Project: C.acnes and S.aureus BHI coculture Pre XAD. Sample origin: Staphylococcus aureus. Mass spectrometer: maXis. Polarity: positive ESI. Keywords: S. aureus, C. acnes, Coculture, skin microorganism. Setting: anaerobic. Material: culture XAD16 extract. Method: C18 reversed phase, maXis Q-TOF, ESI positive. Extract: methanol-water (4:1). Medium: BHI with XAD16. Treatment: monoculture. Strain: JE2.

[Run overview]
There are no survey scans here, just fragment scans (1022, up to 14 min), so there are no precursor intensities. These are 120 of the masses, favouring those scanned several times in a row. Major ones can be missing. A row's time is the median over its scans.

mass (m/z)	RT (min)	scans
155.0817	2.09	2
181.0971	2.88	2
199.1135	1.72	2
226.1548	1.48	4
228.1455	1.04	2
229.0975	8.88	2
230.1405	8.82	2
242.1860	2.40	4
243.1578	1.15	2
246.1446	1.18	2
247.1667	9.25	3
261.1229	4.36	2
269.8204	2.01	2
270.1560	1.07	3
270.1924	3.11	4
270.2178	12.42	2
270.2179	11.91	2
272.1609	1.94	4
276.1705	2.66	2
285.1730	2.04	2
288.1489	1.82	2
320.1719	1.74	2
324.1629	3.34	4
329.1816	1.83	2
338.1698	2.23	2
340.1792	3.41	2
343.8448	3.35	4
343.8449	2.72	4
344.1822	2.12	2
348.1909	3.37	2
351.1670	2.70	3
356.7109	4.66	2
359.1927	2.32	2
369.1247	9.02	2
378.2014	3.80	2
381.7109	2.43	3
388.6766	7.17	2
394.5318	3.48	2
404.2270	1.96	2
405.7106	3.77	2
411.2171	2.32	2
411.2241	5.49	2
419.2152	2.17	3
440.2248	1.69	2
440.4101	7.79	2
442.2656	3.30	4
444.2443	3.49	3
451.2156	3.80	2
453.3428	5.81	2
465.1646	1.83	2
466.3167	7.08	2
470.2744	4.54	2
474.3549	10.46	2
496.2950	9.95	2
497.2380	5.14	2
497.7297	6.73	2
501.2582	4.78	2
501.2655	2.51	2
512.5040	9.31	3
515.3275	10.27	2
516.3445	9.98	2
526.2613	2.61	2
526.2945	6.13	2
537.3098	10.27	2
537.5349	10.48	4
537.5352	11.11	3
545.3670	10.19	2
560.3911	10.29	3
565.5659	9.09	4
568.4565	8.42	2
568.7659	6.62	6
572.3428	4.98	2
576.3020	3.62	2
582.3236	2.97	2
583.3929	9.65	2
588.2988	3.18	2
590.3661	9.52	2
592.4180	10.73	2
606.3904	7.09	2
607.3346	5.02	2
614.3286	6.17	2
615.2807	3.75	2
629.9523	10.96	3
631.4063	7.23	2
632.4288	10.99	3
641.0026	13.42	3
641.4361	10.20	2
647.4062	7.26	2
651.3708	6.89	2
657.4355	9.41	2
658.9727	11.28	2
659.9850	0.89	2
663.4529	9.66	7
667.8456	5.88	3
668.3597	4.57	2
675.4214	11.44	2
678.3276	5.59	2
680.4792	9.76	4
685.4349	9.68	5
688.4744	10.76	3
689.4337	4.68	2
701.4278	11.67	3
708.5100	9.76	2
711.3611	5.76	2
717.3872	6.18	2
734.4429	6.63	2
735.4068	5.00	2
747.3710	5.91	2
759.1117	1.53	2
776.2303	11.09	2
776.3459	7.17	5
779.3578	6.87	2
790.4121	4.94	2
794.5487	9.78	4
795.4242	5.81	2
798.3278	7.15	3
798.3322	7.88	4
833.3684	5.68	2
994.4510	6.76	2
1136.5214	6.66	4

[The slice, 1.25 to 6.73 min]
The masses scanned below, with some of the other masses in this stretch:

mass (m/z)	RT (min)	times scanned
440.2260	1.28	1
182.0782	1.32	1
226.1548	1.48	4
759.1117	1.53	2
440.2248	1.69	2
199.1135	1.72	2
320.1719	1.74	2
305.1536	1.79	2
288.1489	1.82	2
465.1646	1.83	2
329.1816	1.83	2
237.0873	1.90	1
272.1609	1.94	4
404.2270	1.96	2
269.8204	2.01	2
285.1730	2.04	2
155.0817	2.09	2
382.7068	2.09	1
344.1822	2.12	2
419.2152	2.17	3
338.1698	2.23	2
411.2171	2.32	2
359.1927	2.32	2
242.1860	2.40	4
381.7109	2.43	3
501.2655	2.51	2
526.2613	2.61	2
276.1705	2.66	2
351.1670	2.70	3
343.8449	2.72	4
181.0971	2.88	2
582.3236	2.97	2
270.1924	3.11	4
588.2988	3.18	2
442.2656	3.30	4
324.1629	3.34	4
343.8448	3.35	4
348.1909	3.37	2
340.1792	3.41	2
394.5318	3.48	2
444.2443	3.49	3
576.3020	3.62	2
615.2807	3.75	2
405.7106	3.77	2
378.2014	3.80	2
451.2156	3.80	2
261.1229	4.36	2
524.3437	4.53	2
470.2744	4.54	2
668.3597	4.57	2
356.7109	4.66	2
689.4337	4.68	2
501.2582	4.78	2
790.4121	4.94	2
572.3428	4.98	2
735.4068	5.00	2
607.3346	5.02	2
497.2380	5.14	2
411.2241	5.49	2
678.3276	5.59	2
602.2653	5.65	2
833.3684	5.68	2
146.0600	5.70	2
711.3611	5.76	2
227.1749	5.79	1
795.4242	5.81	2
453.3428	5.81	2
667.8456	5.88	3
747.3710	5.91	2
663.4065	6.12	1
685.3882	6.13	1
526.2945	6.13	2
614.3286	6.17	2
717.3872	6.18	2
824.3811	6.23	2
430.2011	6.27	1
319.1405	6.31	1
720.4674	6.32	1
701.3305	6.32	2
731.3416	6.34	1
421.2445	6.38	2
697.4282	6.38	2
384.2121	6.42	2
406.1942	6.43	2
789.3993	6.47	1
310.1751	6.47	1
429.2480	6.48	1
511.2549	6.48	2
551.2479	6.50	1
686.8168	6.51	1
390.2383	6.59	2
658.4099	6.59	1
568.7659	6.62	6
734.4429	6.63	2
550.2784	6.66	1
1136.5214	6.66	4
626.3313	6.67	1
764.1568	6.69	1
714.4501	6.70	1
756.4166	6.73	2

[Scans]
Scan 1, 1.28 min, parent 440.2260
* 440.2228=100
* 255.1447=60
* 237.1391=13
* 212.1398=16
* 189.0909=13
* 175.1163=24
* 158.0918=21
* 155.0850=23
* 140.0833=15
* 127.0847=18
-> Small ions: 155.0850 C12H11+.

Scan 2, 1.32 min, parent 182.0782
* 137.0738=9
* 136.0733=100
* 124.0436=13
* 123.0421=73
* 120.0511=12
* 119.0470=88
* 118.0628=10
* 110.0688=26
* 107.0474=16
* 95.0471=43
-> Tentative formulas, best first: C7H13NNaO3+, score 0.08. Mass differences fit CH2O2 to 136.0733, CH2O2 + H2O to 118.0628, C2H5NO2 to 107.0474.

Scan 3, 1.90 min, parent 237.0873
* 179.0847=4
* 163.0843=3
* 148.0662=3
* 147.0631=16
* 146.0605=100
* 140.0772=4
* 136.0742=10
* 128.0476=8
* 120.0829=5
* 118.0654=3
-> Ion formula C11H13N2O4+; adduct and structure open. This scan alone may not settle the call.
Annotated peaks: 146.0605: C9H8NO+ loss of C2H5NO3
Structure candidates, most likely first: 3-(5-hydroxy-1H-indol-3-yl)-2-oxopropanoic acid, O=C(O)C(=O)Cc1c[nH]c2ccc(O)cc12 as [M+NH4]+: 16%; 3-(3-hydroxy-2-oxo-2,3-dihydro-1H-indol-3-yl)-alanine, NC(CC1(O)C(=O)Nc2ccccc21)C(=O)O as [M+H]+: 3%; not listed: 81%

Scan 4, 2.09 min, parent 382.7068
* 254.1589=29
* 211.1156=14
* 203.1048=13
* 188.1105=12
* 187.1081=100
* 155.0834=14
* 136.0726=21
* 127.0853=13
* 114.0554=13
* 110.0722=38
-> Small ions: 114.0554 C5H8NO2+.

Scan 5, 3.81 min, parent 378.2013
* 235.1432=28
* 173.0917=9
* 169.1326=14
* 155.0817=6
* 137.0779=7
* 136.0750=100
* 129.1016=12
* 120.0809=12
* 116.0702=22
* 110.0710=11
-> Likely formula C19H27N3O5 ([M+H]+, ion C19H28N3O5+).
Annotated peaks: 173.0917: C7H13N2O3+; 155.0817: C7H11N2O2+; 136.0750: C8H10NO+; 129.1016: C6H13N2O+; 120.0809: C8H10N+; 116.0702: C5H10NO2+; 110.0710: C5H8N3+

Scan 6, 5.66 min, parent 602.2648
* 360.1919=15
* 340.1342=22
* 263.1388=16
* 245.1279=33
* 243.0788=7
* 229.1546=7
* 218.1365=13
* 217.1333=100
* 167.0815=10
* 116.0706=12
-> Likely formula C29H39N5O7S ([M+H]+, ion C29H40N5O7S+).
Annotated peaks: 263.1388: C14H19N2O3+; 245.1279: C14H17N2O2+; 229.1546: C11H21N2O3+; 217.1333: C13H17N2O+; 167.0815: C8H11N2O2+; 116.0706: C5H10NO2+
Structure candidates for C29H39N5O7S [M+H]+, most likely first: CSCCC(NC(=O)C1CCC(=O)N1)C(=O)N1CCCC1C(=O)NC(Cc1ccccc1)C(=O)N1CCCC1C(=O)O (in silico): 22%; not listed: 78%

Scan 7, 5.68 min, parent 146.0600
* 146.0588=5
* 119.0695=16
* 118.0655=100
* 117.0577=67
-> Ion formula C9H8NO+; adduct and structure open.
Annotated peaks: 146.0588: C9H8NO+ precursor; 118.0655: C8H8N+ loss of CO; 117.0577: C8H7N+•

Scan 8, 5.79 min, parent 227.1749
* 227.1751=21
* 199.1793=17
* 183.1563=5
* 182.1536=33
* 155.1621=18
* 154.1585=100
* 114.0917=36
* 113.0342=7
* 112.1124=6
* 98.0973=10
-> Likely formula C12H22N2O2 ([M+H]+, ion C12H23N2O2+). Likely class: Carboxylic acids and derivatives.
Annotated peaks: 227.1751: C12H23N2O2+ precursor; 182.1536: C11H20NO+ loss of CH3NO; 154.1585: C10H20N+ loss of C2H3NO2; 114.0917: C6H12NO+; 113.0342: C4H5N2O2+; 112.1124: C7H14N+; 98.0973: C6H12N+
Structure candidates for C12H22N2O2 [M+H]+, most likely first: Cyclo(L-leucyl-leucyl), CC(C)CC1NC(=O)C(CC(C)C)NC1=O: 49%; Cyclo-(Leu-Ile), CCC(C)C1N=C(O)C(CC(C)C)N=C1O: 6%; cyclo(L-isoleucyl-isoleucyl), CCC(C)C1NC(=O)C(C(C)CC)NC1=O: 5%; not listed: 40%

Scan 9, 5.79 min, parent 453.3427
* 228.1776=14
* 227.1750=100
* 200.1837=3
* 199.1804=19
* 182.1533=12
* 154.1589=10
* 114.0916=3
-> Comes out with scan 8, and together they fit one molecule, C12H22N2O2, as [M+H]+ there and [2M+H]+ here. The ion is then C24H45N4O4+.
Annotated peaks: 227.1750: C12H23N2O2+; 199.1804: C11H23N2O+; 182.1533: C11H20NO+; 154.1589: C10H20N+

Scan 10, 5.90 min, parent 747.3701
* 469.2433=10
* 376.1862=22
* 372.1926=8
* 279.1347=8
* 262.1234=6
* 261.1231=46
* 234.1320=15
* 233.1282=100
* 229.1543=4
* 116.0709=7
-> Likely formula C39H50N6O9 ([M+H]+, ion C39H51N6O9+). Likely class: Polypeptides.
Annotated peaks: 376.1862: C19H26N3O5+; 372.1926: C20H26N3O4+; 262.1234: C18H16NO+; 261.1231: C14H17N2O3+; 233.1282: C13H17N2O2+; 229.1543: C11H21N2O3+; 116.0709: C5H10NO2+

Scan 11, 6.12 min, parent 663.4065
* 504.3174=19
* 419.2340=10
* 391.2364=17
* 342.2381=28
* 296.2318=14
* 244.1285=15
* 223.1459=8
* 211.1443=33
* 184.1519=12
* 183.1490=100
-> Likely formula C33H54N6O8 ([M+H]+, ion C33H55N6O8+). Likely class: Polypeptides.
Annotated peaks: 504.3174: C26H42N5O5+; 391.2364: C22H33NO5+•; 342.2381: C17H32N3O4+; 296.2318: C14H28N6O+•; 244.1285: C10H18N3O4+; 211.1443: C11H19N2O2+; 183.1490: C10H19N2O+

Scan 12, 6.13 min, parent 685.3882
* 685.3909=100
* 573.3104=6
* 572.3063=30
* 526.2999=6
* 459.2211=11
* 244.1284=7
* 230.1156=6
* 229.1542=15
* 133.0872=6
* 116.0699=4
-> Comes out with scan 11, and the two masses fit one molecule, C33H54N6O8, as [M+H]+ there and [M+Na]+ here. That would make the ion C33H54N6NaO8+.
Annotated peaks: 526.2999: C26H41N5NaO5+; 230.1156: C12H17NNaO2+; 229.1542: C11H21N2O3+; 116.0699: C5H10NO2+

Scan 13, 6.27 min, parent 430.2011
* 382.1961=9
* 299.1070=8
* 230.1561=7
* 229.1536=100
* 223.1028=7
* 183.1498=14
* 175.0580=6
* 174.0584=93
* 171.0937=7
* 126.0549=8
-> Likely formula C19H31N3O6S ([M+H]+, ion C19H32N3O6S+). Likely class: Carboxylic acids and derivatives.
Annotated peaks: 382.1961: C18H28N3O6+ loss of CH4S; 299.1070: C13H19N2O4S+; 183.1498: C10H19N2O+; 175.0580: C11H11S+; 174.0584: C7H12NO2S+; 126.0549: C6H8NO2+

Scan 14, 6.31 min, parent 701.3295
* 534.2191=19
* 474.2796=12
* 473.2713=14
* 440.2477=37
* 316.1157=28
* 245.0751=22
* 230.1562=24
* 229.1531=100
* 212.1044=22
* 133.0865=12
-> Tentative formulas, best first: C40H44F3N4O4+, score 0.54. If right, neutral C40H43F3N4O4, [M+H]+. Under C40H44F3N4O4+: assigned product ions: 245.0751 C7H12F3N2O4+, 229.1531 C9H20F3N2O+, 212.1044 C6H15FN3O4+.

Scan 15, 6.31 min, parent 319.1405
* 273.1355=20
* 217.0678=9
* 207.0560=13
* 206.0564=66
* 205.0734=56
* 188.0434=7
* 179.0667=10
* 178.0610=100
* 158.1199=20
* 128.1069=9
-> Likely formula C15H18N4O4 ([M+H]+, ion C15H19N4O4+). Likely class: Carboxylic acids and derivatives.
Annotated peaks: 273.1355: C14H17N4O2+ loss of CH2O2; 207.0560: C13H7N2O+; 206.0564: C9H8N3O3+; 205.0734: C11H11NO3+•; 178.0610: C8H8N3O2+; 128.1069: C7H14NO+

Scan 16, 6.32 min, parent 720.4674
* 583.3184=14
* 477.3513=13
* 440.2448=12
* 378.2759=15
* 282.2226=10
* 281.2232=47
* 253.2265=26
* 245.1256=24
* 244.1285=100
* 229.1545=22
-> Unassigned.

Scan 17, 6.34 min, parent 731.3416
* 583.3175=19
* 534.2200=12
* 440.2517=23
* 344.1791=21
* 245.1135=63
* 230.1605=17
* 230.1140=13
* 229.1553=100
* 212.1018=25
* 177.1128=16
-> Unassigned.

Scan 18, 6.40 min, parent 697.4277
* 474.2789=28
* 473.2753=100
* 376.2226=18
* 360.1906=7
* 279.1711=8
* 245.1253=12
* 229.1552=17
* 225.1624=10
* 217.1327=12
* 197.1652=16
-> Likely formula C37H56N6O7 ([M+H]+, ion C37H57N6O7+). Likely class: Polypeptides.
Annotated peaks: 473.2753: C25H37N4O5+; 376.2226: C20H30N3O4+; 279.1711: C15H23N2O3+; 245.1253: C9H17N4O4+; 229.1552: C11H21N2O3+; 217.1327: C11H15N5+•; 197.1652: C11H21N2O+

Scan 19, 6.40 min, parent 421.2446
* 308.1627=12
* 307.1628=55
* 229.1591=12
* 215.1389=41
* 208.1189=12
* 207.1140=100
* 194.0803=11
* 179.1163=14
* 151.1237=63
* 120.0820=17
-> Likely formula C21H32N4O5 ([M+H]+, ion C21H33N4O5+). This scan alone may not settle the call.
Annotated peaks: 229.1591: C16H21O+; 215.1389: C10H19N2O3+; 207.1140: C11H15N2O2+; 194.0803: C8H10N4O2+•; 151.1237: C9H15N2+

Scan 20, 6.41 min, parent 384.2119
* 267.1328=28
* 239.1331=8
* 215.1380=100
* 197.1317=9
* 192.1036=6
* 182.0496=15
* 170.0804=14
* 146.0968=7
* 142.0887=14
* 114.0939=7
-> Best ion formula, uncertain: C18H30N3O6+.

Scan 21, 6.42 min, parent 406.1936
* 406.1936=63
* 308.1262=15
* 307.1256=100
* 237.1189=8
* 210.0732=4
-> Likely formula C18H29N3O6 ([M+Na]+, ion C18H29N3NaO6+).
Annotated peaks: 406.1936: C18H29N3NaO6+ precursor; 307.1256: C13H20N2NaO5+ loss of C5H9NO

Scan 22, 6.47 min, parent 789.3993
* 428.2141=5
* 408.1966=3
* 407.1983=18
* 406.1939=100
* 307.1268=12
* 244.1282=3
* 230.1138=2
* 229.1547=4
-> Elutes with scan 21, and the two masses fit one molecule, C18H29N3O6, as [M+Na]+ there and [2M+Na]+ here. The ion is then C36H58N6NaO12+.
Annotated peaks: 229.1547: C11H21N2O3+

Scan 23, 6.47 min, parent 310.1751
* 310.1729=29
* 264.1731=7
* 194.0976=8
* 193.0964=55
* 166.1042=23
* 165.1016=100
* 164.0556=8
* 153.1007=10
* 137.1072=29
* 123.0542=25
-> Likely formula C15H23N3O4 ([M+H]+, ion C15H24N3O4+). This scan alone may not settle the call.
Annotated peaks: 310.1729: C15H24N3O4+ precursor; 193.0964: C10H13N2O2+; 165.1016: C9H13N2O+; 137.1072: C8H13N2+

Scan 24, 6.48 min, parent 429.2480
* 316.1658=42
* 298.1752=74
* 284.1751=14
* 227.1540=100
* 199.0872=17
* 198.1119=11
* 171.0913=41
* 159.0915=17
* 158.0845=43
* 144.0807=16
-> Likely formula C23H32N4O4 ([M+H]+, ion C23H33N4O4+).
Annotated peaks: 316.1658: C17H22N3O3+; 298.1752: C14H24N3O4+; 284.1751: C17H22N3O+; 227.1540: C15H19N2+; 199.0872: C12H11N2O+; 198.1119: C10H16NO3+; 171.0913: C11H11N2+; 159.0915: C10H11N2+; 158.0845: C10H10N2+•; 144.0807: C10H10N+

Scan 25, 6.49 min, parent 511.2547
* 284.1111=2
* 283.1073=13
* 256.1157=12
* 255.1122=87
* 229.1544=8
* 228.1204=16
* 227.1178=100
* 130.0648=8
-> Likely formula C27H34N4O6 ([M+H]+, ion C27H35N4O6+).
Annotated peaks: 283.1073: C16H15N2O3+; 255.1122: C15H15N2O2+; 229.1544: C11H21N2O3+; 227.1178: C14H15N2O+; 130.0648: C9H8N+

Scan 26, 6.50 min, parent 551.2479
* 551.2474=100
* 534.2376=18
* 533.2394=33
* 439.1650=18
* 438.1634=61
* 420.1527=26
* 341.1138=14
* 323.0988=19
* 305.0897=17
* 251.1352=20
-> Mass differences fit H2O to 533.2394.

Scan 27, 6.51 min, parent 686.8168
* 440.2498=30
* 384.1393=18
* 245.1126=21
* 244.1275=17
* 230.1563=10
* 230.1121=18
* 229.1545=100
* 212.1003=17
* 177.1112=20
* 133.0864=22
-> Small ions: 133.0864 C6H13O3+. Often a marker: 133.0864 (polyethylene glycol unit); isomers are possible.

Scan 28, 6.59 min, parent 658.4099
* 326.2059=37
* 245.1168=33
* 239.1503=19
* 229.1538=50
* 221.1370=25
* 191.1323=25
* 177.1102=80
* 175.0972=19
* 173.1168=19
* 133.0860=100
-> Small ions: 133.0860 C6H13O3+. Often a marker: 133.0860 (polyethylene glycol unit); isomers are possible.

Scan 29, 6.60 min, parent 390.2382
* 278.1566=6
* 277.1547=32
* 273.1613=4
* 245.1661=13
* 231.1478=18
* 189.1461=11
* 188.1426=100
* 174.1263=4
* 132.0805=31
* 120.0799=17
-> Best ion formula, uncertain: C21H32N3O4+.
Annotated peaks: 277.1547: C15H21N2O3+; 245.1661: C15H21N2O+; 188.1426: C13H18N+; 132.0805: C9H10N+; 120.0799: C8H10N+

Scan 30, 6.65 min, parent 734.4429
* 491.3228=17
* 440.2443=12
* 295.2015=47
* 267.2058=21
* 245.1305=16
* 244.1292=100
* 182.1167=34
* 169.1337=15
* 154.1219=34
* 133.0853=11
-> Likely formula C36H59N7O9 ([M+H]+, ion C36H60N7O9+).
Annotated peaks: 440.2443: C26H34NO5+; 295.2015: C16H27N2O3+; 244.1292: C10H18N3O4+; 169.1337: C9H17N2O+; 154.1219: C9H16NO+

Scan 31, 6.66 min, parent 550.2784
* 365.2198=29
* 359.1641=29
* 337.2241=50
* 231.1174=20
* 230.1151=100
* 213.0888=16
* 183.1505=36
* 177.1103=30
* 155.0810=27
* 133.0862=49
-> Small ions: 133.0862 C6H13O3+. Often a marker: 133.0862 (polyethylene glycol unit); isomers are possible.

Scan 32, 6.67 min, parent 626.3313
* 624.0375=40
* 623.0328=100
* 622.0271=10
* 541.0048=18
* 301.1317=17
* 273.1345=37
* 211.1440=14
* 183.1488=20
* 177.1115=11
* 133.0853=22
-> Likely formula C31H43N7O7 ([M+H]+, ion C31H44N7O7+). Much of the strong signal is not assigned to this ion.

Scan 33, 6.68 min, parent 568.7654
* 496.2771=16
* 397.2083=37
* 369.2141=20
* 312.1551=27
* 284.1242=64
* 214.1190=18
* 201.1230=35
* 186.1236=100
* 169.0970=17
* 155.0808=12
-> Unassigned.

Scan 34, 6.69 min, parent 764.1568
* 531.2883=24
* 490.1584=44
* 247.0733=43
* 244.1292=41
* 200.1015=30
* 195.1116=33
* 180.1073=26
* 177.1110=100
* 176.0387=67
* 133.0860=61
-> Small ions: 133.0860 C6H13O3+. Often a marker: 133.0860 (polyethylene glycol unit); isomers are possible.

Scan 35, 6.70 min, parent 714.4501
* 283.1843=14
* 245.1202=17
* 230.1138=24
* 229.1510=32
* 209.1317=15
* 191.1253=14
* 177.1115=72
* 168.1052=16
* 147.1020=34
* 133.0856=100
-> Small ions: 147.1020 C7H15O3+.

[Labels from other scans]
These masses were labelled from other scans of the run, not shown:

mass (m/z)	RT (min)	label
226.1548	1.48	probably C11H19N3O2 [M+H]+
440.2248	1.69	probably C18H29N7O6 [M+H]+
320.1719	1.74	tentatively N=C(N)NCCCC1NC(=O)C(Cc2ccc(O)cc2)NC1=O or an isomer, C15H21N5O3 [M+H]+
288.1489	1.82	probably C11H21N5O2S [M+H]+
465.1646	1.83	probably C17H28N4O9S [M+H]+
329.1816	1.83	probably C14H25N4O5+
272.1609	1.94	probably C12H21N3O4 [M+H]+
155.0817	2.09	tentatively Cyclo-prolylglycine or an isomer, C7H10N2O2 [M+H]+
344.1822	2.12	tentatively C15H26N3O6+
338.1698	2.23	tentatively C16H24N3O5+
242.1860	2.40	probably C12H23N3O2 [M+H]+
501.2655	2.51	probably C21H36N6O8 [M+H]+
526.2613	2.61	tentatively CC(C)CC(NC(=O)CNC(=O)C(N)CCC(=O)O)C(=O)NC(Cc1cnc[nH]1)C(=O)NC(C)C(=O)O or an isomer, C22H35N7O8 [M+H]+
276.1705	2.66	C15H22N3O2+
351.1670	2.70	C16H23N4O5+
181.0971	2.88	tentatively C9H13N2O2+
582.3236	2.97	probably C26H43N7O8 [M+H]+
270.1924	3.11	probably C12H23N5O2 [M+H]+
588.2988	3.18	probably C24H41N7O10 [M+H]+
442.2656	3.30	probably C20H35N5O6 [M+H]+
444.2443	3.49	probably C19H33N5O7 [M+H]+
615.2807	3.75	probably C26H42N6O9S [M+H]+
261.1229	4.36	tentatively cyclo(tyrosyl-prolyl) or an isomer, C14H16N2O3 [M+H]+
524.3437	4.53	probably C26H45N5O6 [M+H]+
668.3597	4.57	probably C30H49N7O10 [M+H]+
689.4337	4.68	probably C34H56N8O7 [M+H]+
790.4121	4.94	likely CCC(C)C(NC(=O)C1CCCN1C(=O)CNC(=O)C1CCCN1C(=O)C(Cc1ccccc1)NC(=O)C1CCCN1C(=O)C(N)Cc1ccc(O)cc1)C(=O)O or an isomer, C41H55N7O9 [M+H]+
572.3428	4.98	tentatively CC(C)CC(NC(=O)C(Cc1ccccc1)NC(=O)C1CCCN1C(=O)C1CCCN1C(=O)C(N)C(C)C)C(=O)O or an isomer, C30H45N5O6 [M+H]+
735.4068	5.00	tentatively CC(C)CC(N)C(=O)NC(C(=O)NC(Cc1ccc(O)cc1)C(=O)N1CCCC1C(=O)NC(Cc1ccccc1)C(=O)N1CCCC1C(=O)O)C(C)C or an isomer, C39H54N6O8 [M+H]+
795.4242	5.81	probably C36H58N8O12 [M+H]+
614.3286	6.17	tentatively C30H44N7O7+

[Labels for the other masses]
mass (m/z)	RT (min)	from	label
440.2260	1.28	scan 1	no label
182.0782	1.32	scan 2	no label
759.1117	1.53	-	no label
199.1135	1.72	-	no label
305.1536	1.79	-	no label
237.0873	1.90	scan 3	probably C11H13N2O4+
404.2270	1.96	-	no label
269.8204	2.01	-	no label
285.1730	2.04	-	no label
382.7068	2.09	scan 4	no label
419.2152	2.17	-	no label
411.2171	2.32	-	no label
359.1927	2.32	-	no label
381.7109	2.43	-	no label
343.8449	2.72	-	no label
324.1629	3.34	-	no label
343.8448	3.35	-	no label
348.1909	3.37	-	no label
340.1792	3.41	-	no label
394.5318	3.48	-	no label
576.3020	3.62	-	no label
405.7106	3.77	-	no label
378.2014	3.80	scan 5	probably C19H27N3O5 [M+H]+
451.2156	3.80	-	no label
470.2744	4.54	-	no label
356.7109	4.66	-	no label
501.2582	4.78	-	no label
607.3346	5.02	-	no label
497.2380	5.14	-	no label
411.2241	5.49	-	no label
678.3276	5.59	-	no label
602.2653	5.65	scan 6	probably C29H39N5O7S [M+H]+
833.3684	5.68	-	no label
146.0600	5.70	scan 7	C9H8NO+
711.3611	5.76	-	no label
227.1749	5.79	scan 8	probably C12H22N2O2 [M+H]+
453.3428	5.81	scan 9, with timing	probably [2M+H]+ of the molecule that gives 227.1749 (C12H22N2O2)
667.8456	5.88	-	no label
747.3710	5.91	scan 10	probably C39H50N6O9 [M+H]+
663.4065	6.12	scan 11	probably C33H54N6O8 [M+H]+
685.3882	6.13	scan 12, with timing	probably [M+Na]+ of the molecule that gives 663.4065 (C33H54N6O8)
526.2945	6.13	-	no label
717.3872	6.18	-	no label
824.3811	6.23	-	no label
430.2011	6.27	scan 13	probably C19H31N3O6S [M+H]+
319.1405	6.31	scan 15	probably C15H18N4O4 [M+H]+
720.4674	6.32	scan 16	no label
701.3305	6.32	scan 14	no label
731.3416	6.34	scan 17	no label
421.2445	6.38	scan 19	probably C21H32N4O5 [M+H]+
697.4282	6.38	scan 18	probably C37H56N6O7 [M+H]+
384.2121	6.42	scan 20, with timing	probably [M+H]+ of the molecule that gives 406.1942 (C18H29N3O6)
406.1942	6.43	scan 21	probably C18H29N3O6 [M+Na]+
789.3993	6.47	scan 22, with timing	probably [2M+Na]+ of the molecule that gives 406.1942 (C18H29N3O6)
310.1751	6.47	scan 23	probably C15H23N3O4 [M+H]+
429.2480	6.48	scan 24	probably C23H32N4O4 [M+H]+
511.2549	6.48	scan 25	probably C27H34N4O6 [M+H]+
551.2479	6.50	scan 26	no label
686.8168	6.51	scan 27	no label
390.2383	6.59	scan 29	tentatively C21H32N3O4+
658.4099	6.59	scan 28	no label
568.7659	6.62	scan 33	no label
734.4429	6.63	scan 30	probably C36H59N7O9 [M+H]+
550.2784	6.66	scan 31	no label
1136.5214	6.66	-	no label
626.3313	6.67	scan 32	probably C31H43N7O7 [M+H]+ (the spectrum may be mixed)
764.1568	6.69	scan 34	no label
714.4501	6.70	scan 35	no label
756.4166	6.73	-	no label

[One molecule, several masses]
- At 5.79 min, 2 masses probably come from one molecule, C12H22N2O2: 227.1749 [M+H]+ and 453.3428 [2M+H]+.
- At 6.12 min, 2 masses probably come from one molecule, C33H54N6O8: 663.4065 [M+H]+ and 685.3882 [M+Na]+.
- At 6.43 min, 3 masses probably come from one molecule, C18H29N3O6: 406.1942 [M+Na]+, 384.2121 [M+H]+ and 789.3993 [2M+Na]+.